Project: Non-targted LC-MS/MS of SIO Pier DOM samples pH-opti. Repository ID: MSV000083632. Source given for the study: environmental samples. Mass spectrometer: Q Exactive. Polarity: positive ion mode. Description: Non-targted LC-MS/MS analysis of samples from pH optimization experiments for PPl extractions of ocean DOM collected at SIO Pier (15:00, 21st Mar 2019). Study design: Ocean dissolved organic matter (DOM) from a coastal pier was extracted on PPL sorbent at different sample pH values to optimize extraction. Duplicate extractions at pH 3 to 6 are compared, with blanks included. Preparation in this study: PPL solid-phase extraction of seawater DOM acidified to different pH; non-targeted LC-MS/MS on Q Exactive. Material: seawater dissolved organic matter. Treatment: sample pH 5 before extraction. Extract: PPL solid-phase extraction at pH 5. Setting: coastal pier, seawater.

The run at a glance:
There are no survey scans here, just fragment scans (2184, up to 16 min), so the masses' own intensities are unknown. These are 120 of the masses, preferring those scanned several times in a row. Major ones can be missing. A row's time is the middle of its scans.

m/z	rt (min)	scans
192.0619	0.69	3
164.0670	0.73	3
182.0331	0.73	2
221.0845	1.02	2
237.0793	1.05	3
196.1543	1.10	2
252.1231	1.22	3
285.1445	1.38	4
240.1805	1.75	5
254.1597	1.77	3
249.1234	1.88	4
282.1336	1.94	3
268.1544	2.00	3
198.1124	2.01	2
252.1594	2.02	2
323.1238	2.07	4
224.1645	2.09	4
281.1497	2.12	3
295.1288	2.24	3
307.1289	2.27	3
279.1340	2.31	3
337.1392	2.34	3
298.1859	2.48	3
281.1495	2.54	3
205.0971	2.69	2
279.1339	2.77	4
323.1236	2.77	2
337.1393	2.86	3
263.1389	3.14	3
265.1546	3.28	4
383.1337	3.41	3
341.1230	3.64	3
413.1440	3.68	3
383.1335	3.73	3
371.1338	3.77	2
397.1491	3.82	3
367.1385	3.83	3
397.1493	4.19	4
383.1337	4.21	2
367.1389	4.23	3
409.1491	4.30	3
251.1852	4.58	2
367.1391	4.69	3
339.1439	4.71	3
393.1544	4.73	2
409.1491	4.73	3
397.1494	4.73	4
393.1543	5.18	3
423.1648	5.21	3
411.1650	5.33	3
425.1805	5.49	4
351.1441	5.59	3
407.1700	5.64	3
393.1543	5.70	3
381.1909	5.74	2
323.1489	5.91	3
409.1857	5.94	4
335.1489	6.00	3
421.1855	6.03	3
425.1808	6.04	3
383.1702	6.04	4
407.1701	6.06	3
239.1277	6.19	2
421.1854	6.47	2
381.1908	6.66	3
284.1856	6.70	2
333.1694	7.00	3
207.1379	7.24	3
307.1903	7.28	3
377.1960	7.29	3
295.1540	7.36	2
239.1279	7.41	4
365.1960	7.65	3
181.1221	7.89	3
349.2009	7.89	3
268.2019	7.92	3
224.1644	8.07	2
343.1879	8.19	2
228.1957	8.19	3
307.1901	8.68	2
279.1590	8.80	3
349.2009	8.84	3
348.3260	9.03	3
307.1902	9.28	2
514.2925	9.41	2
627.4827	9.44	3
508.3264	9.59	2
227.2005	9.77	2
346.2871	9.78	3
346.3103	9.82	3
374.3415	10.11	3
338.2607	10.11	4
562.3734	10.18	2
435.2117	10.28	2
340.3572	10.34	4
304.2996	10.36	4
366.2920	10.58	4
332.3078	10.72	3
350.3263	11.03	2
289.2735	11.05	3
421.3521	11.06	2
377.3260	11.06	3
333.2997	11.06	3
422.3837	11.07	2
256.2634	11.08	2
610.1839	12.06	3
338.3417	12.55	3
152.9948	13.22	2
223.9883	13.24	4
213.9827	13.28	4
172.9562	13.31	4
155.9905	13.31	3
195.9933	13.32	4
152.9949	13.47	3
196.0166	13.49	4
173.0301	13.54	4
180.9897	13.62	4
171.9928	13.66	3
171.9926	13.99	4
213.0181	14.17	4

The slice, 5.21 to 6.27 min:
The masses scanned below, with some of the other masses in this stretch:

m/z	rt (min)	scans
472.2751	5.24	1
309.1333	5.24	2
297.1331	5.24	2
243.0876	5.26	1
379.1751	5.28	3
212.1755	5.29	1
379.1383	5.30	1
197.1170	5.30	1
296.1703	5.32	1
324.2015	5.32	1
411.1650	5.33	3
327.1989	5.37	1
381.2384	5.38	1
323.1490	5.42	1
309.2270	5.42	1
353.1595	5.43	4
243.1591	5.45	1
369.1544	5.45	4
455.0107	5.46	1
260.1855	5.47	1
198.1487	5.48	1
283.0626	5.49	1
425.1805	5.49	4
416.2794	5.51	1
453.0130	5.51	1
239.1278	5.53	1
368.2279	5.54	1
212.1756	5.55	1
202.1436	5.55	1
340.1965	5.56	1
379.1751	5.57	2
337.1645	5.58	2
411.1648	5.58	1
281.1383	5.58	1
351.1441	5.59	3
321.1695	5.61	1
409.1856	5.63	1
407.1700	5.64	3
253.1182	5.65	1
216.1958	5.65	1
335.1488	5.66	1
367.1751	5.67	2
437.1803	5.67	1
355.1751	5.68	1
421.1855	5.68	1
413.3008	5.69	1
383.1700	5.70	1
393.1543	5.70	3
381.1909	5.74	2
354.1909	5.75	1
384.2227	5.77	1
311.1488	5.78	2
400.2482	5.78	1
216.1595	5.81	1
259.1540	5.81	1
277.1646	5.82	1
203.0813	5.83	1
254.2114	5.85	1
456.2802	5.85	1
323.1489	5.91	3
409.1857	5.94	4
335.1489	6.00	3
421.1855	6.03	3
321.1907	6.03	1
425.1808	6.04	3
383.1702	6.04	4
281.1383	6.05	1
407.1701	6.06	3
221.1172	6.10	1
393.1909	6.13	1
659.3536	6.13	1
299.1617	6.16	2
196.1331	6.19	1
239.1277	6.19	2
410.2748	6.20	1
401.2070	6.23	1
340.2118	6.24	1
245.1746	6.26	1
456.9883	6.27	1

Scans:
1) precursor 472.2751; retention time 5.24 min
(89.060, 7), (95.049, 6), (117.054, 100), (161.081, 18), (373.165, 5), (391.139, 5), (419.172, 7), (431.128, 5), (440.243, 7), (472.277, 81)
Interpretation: Tentative composition C20H42NO11+. Confidence 0.58.
Chance of each structure for C20H38O11 [M+NH4]+:
- CCOC1OC(OC)C(OC)C(OC)C1OC1OC(COC)C(OC)C(OC)C1OC, p=0.05
- Methyl cellulose, COCC1OC(OC2C(COC)OC(OC)C(OC)C2OC)C(OC)C(OC)C1OC, p=0.04
- COCC1OC(OC2(COC)OC(COC)C(OC)C2OC)C(OC)C(OC)C1OC, p=0.03
- other, p=0.88
Assigned peaks:
- m/z 89.060 C4H9O2+
- m/z 95.049 C6H7O+
- m/z 117.054 C5H9O3+
- m/z 161.081 C7H13O4+
- m/z 472.277 precursor

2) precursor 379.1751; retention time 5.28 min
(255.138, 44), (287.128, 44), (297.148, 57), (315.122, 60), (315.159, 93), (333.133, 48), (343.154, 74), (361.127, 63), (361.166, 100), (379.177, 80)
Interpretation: Mass differences fit 2 H2O to 343.154, C2H6O to 333.133, CH2O2 + H2O to 315.159.

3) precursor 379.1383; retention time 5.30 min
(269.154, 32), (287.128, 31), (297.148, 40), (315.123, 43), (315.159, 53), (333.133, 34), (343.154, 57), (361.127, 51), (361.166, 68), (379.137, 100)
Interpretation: The ion is C19H23O8+. Confidence 0.98.
Assigned peaks:
- m/z 287.128 C17H19O4+
- m/z 315.123 C18H19O5+
- m/z 333.133 C18H21O6+
- m/z 361.127 C19H21O7+
- m/z 379.137 precursor

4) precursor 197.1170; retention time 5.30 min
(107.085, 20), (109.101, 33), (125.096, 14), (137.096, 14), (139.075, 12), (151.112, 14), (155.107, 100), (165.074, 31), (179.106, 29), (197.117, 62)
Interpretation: [M+H]+ of C11H16O3; best candidate, uncertain: Loliolide, CC1(C)CC(O)CC2(C)OC(=O)C=C12. Confidence 0.54.
Chance of each structure for C11H16O3 [M+H]+:
- Loliolide, CC1(C)CC(O)CC2(C)OC(=O)C=C12, p=0.54
- 2-acetyl-4,4,6-trimethylcyclohexane-1,3-dione, CC(=O)C1C(=O)C(C)CC(C)(C)C1=O, p=0.03
- other, p=0.43
Assigned peaks:
- m/z 107.085 C8H11+
- m/z 109.101 C8H13+
- m/z 125.096 C8H13O+
- m/z 137.096 C9H13O+
- m/z 139.075 C8H11O2+
- m/z 151.112 C10H15O+
- m/z 155.107 C9H15O2+
- m/z 179.106 C11H15O2+
- m/z 197.117 precursor

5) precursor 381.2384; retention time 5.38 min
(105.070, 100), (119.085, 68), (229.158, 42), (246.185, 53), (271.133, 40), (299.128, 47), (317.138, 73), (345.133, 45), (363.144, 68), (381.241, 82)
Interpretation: By mass alone: 119.085 C9H11+, 105.070 C8H9+.

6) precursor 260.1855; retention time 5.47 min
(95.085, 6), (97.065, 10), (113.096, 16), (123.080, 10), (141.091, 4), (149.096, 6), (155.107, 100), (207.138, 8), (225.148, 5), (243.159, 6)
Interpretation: The ion is C13H26NO4+. Confidence 1.00.
Assigned peaks:
- m/z 95.085 C7H11+
- m/z 97.065 C6H9O+
- m/z 113.096 C7H13O+
- m/z 123.080 C8H11O+
- m/z 141.091 C8H13O2+
- m/z 149.096 C10H13O+
- m/z 155.107 C9H15O2+
- m/z 207.138 C13H19O2+
- m/z 225.148 C13H21O3+
- m/z 243.159 C13H23O4+

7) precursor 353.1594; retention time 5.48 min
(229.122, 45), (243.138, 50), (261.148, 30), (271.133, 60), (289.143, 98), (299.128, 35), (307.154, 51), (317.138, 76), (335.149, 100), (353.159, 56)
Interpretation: Likely formula C18H24O7 ([M+H]+, ion C18H25O7+). Confidence 0.91.
Assigned peaks:
- m/z 229.122 C15H17O2+
- m/z 243.138 C16H19O2+
- m/z 261.148 C16H21O3+
- m/z 271.133 C17H19O3+
- m/z 289.143 C17H21O4+
- m/z 299.128 C18H19O4+
- m/z 307.154 C17H23O5+
- m/z 317.138 C18H21O5+
- m/z 335.149 C18H23O6+
- m/z 353.159 precursor

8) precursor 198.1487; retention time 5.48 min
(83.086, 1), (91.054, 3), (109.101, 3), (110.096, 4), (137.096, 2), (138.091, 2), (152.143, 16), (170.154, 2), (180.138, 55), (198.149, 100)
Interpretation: The ion is C11H20NO2+. Confidence 1.00.
Assigned peaks:
- m/z 91.054 C7H7+
- m/z 109.101 C8H13+
- m/z 110.096 C7H12N+
- m/z 152.143 C10H18N+
- m/z 170.154 C10H20NO+
- m/z 180.138 C11H18NO+
- m/z 198.149 precursor

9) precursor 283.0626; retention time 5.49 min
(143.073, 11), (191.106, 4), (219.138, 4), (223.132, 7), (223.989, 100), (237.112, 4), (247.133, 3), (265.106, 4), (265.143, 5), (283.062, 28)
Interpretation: Mass differences fit C3H9N to 223.989. Formula candidates: C16H12ClN2O+ 0.34.

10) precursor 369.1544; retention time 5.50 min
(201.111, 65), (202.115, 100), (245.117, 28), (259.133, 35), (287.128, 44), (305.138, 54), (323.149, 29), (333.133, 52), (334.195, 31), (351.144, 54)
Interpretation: Likely formula C18H24O8 ([M+H]+, ion C18H25O8+). Confidence 0.94.
Assigned peaks:
- m/z 201.111 C10H17O4+
- m/z 245.117 C15H17O3+
- m/z 259.133 C16H19O3+
- m/z 287.128 C17H19O4+
- m/z 305.138 C17H21O5+
- m/z 323.149 C17H23O6+
- m/z 333.133 C18H21O6+
- m/z 351.144 C18H23O7+

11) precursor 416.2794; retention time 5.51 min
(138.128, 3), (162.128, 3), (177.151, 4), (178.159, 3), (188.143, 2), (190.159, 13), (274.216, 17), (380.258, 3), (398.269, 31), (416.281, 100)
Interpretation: Likely formula C25H37NO4 ([M+H]+, ion C25H38NO4+). Confidence 0.79.
Chance of each structure for C25H37NO4 [M+H]+:
- Phomacin C, CC1=CC2C=C(C)C(C)C3C(CC(C)C)NC(=O)C23C(=O)C=CC(O)CC(CO)C1, p=0.09
- Cytochrysin B, CC1=CC2C=C(C)C(C)C3C(CC(C)C)NC(=O)C23OC(=O)C=CC(O)CC(C)C1, p=0.04
- other, p=0.87
Assigned peaks:
- m/z 138.128 C9H16N+
- m/z 162.128 C11H16N+
- m/z 177.151 C12H19N+•
- m/z 178.159 C12H20N+
- m/z 188.143 C13H18N+
- m/z 190.159 C13H20N+
- m/z 274.216 C18H28NO+
- m/z 380.258 C25H34NO2+
- m/z 398.269 C25H36NO3+
- m/z 416.281 precursor

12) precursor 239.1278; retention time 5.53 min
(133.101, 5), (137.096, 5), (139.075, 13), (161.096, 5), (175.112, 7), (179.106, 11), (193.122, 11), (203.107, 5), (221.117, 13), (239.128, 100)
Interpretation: Likely formula C13H18O4 ([M+H]+, ion C13H19O4+). Confidence 0.94.
Assigned peaks:
- m/z 133.101 C10H13+
- m/z 137.096 C9H13O+
- m/z 139.075 C8H11O2+
- m/z 161.096 C11H13O+
- m/z 175.112 C12H15O+
- m/z 179.106 C11H15O2+
- m/z 193.122 C12H17O2+
- m/z 203.107 C13H15O2+
- m/z 221.117 C13H17O3+
- m/z 239.128 precursor

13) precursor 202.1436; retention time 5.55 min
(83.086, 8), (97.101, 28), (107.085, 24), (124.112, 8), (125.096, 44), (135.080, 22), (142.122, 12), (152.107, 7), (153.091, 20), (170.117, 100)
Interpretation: The ion is C10H20NO3+. Confidence 1.00. Class: Fatty Acyls.
Assigned peaks:
- m/z 83.086 C6H11+
- m/z 97.101 C7H13+
- m/z 107.085 C8H11+
- m/z 124.112 C8H14N+
- m/z 125.096 C8H13O+
- m/z 135.080 C9H11O+
- m/z 142.122 C8H16NO+
- m/z 152.107 C9H14NO+
- m/z 153.091 C9H13O2+
- m/z 170.117 C9H16NO2+

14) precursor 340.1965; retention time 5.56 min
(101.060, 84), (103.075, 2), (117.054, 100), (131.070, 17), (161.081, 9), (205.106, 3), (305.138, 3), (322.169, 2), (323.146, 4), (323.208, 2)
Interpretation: Likely formula C14H26O8 ([M+NH4]+, ion C14H30NO8+). Confidence 0.95.
Chance of each structure for C14H26O8 [M+NH4]+:
- COC(=O)COCCOCCOCCOCCOCC(C)=O (in silico), p=0.13
- COC(=O)CCOCCOCCOCCOCCC(=O)OC, p=0.03
- O=CCCOCCOCCOCCOCCOCCC(=O)O, p=0.03
- other, p=0.81
Assigned peaks:
- m/z 101.060 C5H9O2+
- m/z 117.054 C5H9O3+
- m/z 131.070 C6H11O3+
- m/z 161.081 C7H13O4+

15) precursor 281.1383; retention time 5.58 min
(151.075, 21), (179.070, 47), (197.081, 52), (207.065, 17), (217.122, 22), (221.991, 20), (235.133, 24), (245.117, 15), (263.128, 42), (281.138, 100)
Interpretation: Formula only (level 4): C15H20O5, [M+H]+.
Assigned peaks:
- m/z 151.075 C9H11O2+
- m/z 179.070 C10H11O3+
- m/z 197.081 C10H13O4+
- m/z 207.065 C11H11O4+
- m/z 217.122 C14H17O2+
- m/z 235.133 C14H19O3+
- m/z 245.117 C15H17O3+
- m/z 263.128 C15H19O4+
- m/z 281.138 precursor

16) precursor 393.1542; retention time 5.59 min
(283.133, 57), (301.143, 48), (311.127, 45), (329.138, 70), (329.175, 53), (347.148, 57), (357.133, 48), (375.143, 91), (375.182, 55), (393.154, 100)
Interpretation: The ion is C20H25O8+. Confidence 1.00.
Assigned peaks:
- m/z 283.133 C18H19O3+
- m/z 301.143 C18H21O4+
- m/z 311.127 C19H19O4+
- m/z 329.138 C19H21O5+
- m/z 347.148 C19H23O6+
- m/z 357.133 C20H21O6+
- m/z 375.143 C20H23O7+
- m/z 393.154 precursor

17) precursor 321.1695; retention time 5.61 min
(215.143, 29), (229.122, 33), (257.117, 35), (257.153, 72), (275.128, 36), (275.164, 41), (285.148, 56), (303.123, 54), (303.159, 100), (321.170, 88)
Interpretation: The ion is C18H25O5+. Confidence 1.00.
Assigned peaks:
- m/z 215.143 C15H19O+
- m/z 229.122 C15H17O2+
- m/z 257.117 C16H17O3+
- m/z 257.153 C17H21O2+
- m/z 275.128 C16H19O4+
- m/z 275.164 C17H23O3+
- m/z 285.148 C18H21O3+
- m/z 303.159 C18H23O4+
- m/z 321.170 precursor

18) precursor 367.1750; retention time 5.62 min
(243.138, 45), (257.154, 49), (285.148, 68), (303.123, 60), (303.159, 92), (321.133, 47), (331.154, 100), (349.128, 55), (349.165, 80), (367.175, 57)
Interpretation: Likely formula C19H26O7 ([M+H]+, ion C19H27O7+). Confidence 0.96.
Assigned peaks:
- m/z 243.138 C16H19O2+
- m/z 257.154 C17H21O2+
- m/z 285.148 C18H21O3+
- m/z 303.123 C17H19O5+
- m/z 303.159 C18H23O4+
- m/z 321.133 C17H21O6+
- m/z 331.154 C19H23O5+
- m/z 349.165 C19H25O6+
- m/z 367.175 precursor

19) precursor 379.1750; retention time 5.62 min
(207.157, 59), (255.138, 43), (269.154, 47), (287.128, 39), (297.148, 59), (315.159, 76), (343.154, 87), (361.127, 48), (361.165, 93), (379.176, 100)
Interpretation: The ion is C20H27O7+. Confidence 1.00.
Assigned peaks:
- m/z 255.138 C17H19O2+
- m/z 269.154 C18H21O2+
- m/z 287.128 C17H19O4+
- m/z 297.148 C19H21O3+
- m/z 315.159 C19H23O4+
- m/z 343.154 C20H23O5+
- m/z 361.165 C20H25O6+
- m/z 379.176 precursor

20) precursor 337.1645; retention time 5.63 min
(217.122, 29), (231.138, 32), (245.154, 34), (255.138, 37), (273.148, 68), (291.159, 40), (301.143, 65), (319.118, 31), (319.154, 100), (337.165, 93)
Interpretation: The ion is C18H25O6+. Confidence 1.00.
Assigned peaks:
- m/z 217.122 C14H17O2+
- m/z 231.138 C15H19O2+
- m/z 245.154 C16H21O2+
- m/z 255.138 C17H19O2+
- m/z 273.148 C17H21O3+
- m/z 291.159 C17H23O4+
- m/z 301.143 C18H21O4+
- m/z 319.154 C18H23O5+
- m/z 337.165 precursor

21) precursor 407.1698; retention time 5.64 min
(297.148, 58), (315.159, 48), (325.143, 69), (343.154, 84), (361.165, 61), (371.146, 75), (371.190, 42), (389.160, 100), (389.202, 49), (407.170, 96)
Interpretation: The ion is C21H27O8+. Confidence 0.98.
Assigned peaks:
- m/z 297.148 C19H21O3+
- m/z 315.159 C19H23O4+
- m/z 325.143 C20H21O4+
- m/z 343.154 C20H23O5+
- m/z 361.165 C20H25O6+
- m/z 389.160 C21H25O7+
- m/z 407.170 precursor

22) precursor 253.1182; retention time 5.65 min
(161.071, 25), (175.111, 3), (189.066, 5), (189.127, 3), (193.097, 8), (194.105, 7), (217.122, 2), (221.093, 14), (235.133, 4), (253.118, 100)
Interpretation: Likely formula C12H16N2O4 ([M+H]+, ion C12H17N2O4+). Confidence 0.97.
Chance of each structure for C12H16N2O4 [M+H]+:
- methyl 3-[5-(3-methoxy-3-oxopropyl)pyrazin-2-yl]propanoate, COC(=O)CCc1cnc(CCC(=O)OC)cn1, p=0.11
- other, p=0.89
Assigned peaks:
- m/z 161.071 C9H9N2O+
- m/z 189.066 C10H9N2O2+
- m/z 193.097 C10H13N2O2+
- m/z 194.105 C10H14N2O2+•
- m/z 221.093 C11H13N2O3+
- m/z 253.118 precursor

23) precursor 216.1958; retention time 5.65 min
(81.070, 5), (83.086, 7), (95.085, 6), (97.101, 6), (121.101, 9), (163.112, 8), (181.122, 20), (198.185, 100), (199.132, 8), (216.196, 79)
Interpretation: The ion is C12H26NO2+. Confidence 1.00.
Assigned peaks:
- m/z 81.070 C6H9+
- m/z 83.086 C6H11+
- m/z 95.085 C7H11+
- m/z 97.101 C7H13+
- m/z 121.101 C9H13+
- m/z 198.185 C12H24NO+
- m/z 216.196 precursor

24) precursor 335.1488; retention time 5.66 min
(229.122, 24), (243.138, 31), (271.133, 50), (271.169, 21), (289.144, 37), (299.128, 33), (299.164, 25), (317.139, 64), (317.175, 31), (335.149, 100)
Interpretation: The ion is C18H23O6+. Confidence 1.00.
Assigned peaks:
- m/z 229.122 C15H17O2+
- m/z 243.138 C16H19O2+
- m/z 271.133 C17H19O3+
- m/z 289.144 C17H21O4+
- m/z 299.128 C18H19O4+
- m/z 317.139 C18H21O5+
- m/z 335.149 precursor

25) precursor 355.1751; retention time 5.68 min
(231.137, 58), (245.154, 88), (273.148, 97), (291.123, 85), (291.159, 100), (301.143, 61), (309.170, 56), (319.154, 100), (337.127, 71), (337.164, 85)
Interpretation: Likely formula C18H26O7 ([M+H]+, ion C18H27O7+). Confidence 0.92.
Assigned peaks:
- m/z 231.137 C15H19O2+
- m/z 245.154 C16H21O2+
- m/z 273.148 C17H21O3+
- m/z 291.123 C16H19O5+
- m/z 291.159 C17H23O4+
- m/z 301.143 C18H21O4+
- m/z 309.170 C17H25O5+
- m/z 319.154 C18H23O5+
- m/z 337.164 C18H25O6+

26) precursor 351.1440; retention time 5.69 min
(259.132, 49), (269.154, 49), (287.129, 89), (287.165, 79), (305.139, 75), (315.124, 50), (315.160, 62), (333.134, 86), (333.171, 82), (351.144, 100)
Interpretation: Likely formula C18H22O7 ([M+H]+, ion C18H23O7+). Confidence 0.87.
Assigned peaks:
- m/z 259.132 C16H19O3+
- m/z 305.139 C17H21O5+
- m/z 351.144 precursor

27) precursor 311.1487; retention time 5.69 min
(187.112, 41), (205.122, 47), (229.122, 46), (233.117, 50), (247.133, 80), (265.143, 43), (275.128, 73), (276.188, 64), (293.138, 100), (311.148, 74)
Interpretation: Likely formula C16H22O6 ([M+H]+, ion C16H23O6+). Confidence 0.93.
Assigned peaks:
- m/z 187.112 C13H15O+
- m/z 205.122 C13H17O2+
- m/z 229.122 C15H17O2+
- m/z 233.117 C14H17O3+
- m/z 247.133 C15H19O3+
- m/z 265.143 C15H21O4+
- m/z 275.128 C16H19O4+
- m/z 293.138 C16H21O5+
- m/z 311.148 precursor

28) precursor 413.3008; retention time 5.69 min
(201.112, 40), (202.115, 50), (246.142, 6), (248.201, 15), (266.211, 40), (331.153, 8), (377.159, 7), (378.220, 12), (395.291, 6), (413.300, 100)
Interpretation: Tentative composition C22H41N2O5+. The call may need more than this one scan. Confidence 0.56.
Assigned peaks:
- m/z 201.112 C10H17O4+
- m/z 248.201 C16H26NO+
- m/z 266.211 C16H28NO2+
- m/z 395.291 C22H39N2O4+
- m/z 413.300 precursor

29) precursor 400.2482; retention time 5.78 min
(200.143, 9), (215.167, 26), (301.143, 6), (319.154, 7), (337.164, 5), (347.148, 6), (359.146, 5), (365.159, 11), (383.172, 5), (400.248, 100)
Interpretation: Tentative composition C24H34NO4+. Confidence 0.90.
Assigned peaks:
- m/z 200.143 C14H18N+
- m/z 215.167 C15H21N+•
- m/z 301.143 C18H21O4+
- m/z 400.248 precursor

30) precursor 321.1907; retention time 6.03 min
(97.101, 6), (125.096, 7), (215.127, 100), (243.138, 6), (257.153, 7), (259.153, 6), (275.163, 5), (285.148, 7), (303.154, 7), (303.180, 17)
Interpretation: Tentative composition C15H29O7+. Confidence 0.51.
Assigned peaks:
- m/z 97.101 C7H13+
- m/z 125.096 C8H13O+
- m/z 215.127 C11H19O4+
- m/z 303.180 C15H27O6+

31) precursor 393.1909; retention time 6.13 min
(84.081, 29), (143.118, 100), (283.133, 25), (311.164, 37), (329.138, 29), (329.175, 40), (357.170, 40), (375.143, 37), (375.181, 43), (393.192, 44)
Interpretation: Mass differences fit 2 H2O to 357.170, CH2O2 + H2O to 329.175. By mass alone: 143.118 C7H15N2O+, 84.081 C5H10N+. Commonly read as 84.081 (lysine or pipecolate immonium), though other structures fit.

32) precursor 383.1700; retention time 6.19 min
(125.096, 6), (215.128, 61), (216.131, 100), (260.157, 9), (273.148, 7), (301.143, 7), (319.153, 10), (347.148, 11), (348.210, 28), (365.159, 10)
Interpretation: Likely formula C19H26O8 ([M+H]+, ion C19H27O8+). Some main peaks are unassigned, so the spectrum may be mixed.

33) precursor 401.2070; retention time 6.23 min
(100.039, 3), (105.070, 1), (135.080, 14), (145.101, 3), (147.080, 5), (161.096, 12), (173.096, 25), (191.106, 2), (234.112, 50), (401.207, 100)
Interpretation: Likely formula C22H28N2O5 ([M+H]+, ion C22H29N2O5+). Confidence 0.86.
Chance of each structure for C22H28N2O5 [M+H]+:
- CC(Cc1ccc(OCC2CNC(=O)O2)cc1)NCC(O)COc1ccccc1 (in silico), p=0.20
- other, p=0.80
Assigned peaks:
- m/z 100.039 C4H6NO2+
- m/z 135.080 C9H11O+
- m/z 145.101 C11H13+
- m/z 147.080 C10H11O+
- m/z 161.096 C11H13O+
- m/z 173.096 C12H13O+
- m/z 234.112 C13H16NO3+
- m/z 401.207 precursor

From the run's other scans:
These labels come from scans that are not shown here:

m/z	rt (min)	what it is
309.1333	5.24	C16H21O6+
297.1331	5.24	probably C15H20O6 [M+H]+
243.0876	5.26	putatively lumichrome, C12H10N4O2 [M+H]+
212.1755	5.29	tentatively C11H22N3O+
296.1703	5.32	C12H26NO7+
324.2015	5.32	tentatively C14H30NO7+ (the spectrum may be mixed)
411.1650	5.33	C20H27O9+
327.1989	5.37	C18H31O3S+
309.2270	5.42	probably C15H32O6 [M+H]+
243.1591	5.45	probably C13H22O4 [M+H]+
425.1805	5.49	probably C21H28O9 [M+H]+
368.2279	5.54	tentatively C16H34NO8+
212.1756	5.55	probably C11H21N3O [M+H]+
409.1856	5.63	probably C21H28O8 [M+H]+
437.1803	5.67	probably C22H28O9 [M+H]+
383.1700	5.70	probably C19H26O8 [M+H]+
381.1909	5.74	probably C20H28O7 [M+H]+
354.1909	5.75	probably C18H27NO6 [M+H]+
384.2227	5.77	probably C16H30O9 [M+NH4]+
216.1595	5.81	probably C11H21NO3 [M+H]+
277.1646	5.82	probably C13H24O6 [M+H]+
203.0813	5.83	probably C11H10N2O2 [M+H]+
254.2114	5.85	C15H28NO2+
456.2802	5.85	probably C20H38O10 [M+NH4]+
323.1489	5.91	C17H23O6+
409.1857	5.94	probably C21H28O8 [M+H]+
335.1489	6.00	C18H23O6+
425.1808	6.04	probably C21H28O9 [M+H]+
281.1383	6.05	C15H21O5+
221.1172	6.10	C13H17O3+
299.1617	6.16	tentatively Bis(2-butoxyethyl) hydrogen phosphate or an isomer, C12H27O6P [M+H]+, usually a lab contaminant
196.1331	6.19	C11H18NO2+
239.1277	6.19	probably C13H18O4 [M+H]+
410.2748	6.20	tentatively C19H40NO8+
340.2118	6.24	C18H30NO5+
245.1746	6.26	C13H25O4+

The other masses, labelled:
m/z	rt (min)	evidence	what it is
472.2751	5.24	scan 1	tentatively C20H42NO11+, in a PEG-type series, so probably a contaminant
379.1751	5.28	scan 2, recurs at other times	unlabelled (perhaps background, or a peak's tail)
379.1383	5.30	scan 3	C19H23O8+
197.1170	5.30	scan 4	tentatively Loliolide, C11H16O3 [M+H]+
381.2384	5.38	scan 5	unlabelled
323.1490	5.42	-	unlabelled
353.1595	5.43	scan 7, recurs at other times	probably C18H24O7 [M+H]+ (perhaps background, or a peak's tail)
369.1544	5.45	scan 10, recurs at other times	probably C18H24O8 [M+H]+ (perhaps background, or a peak's tail)
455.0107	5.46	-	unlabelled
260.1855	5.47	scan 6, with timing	probably [M+NH4]+ of the molecule that gives 243.1591 (C13H22O4)
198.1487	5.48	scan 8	C11H20NO2+
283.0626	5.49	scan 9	unlabelled
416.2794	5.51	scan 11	probably C25H37NO4 [M+H]+
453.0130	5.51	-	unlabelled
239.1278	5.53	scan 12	probably C13H18O4 [M+H]+
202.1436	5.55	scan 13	C10H20NO3+
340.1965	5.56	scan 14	probably C14H26O8 [M+NH4]+
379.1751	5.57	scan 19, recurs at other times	C20H27O7+ (perhaps background, or a peak's tail)
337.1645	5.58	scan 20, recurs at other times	C18H25O6+ (perhaps background, or a peak's tail)
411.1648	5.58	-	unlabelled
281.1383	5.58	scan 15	probably C15H20O5 [M+H]+
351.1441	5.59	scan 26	probably C18H22O7 [M+H]+
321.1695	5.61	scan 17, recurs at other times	C18H25O5+ (perhaps background, or a peak's tail)
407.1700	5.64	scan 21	C21H27O8+
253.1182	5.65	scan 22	probably C12H16N2O4 [M+H]+
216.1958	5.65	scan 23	C12H26NO2+
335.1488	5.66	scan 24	C18H23O6+
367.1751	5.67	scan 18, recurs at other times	probably C19H26O7 [M+H]+ (perhaps background, or a peak's tail)
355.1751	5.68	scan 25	probably C18H26O7 [M+H]+
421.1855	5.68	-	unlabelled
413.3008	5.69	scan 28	tentatively C22H41N2O5+
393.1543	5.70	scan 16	C20H25O8+
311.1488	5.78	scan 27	probably C16H22O6 [M+H]+
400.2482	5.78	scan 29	tentatively C24H34NO4+
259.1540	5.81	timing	probably [M+H-H2O]+ of the molecule that gives 277.1646 (C13H24O6)
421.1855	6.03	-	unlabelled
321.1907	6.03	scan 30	tentatively C15H29O7+
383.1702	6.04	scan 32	probably C19H26O8 [M+H]+ (the spectrum may be mixed)
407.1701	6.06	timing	probably [M+H-H2O]+ of the molecule that gives 425.1808 (C21H28O9)
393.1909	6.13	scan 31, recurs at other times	unlabelled (perhaps background, or a peak's tail)
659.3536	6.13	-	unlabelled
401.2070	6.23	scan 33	probably C22H28N2O5 [M+H]+
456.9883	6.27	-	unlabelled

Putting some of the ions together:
- At 5.45 min, 2 masses probably come from one molecule, C13H22O4: 243.1591 [M+H]+ and 260.1855 [M+NH4]+.
- At 5.82 min, 2 masses probably come from one molecule, C13H24O6: 277.1646 [M+H]+ and 259.1540 [M+H-H2O]+.
- At 6.04 min, 2 masses probably come from one molecule, C21H28O9: 425.1808 [M+H]+ and 407.1701 [M+H-H2O]+.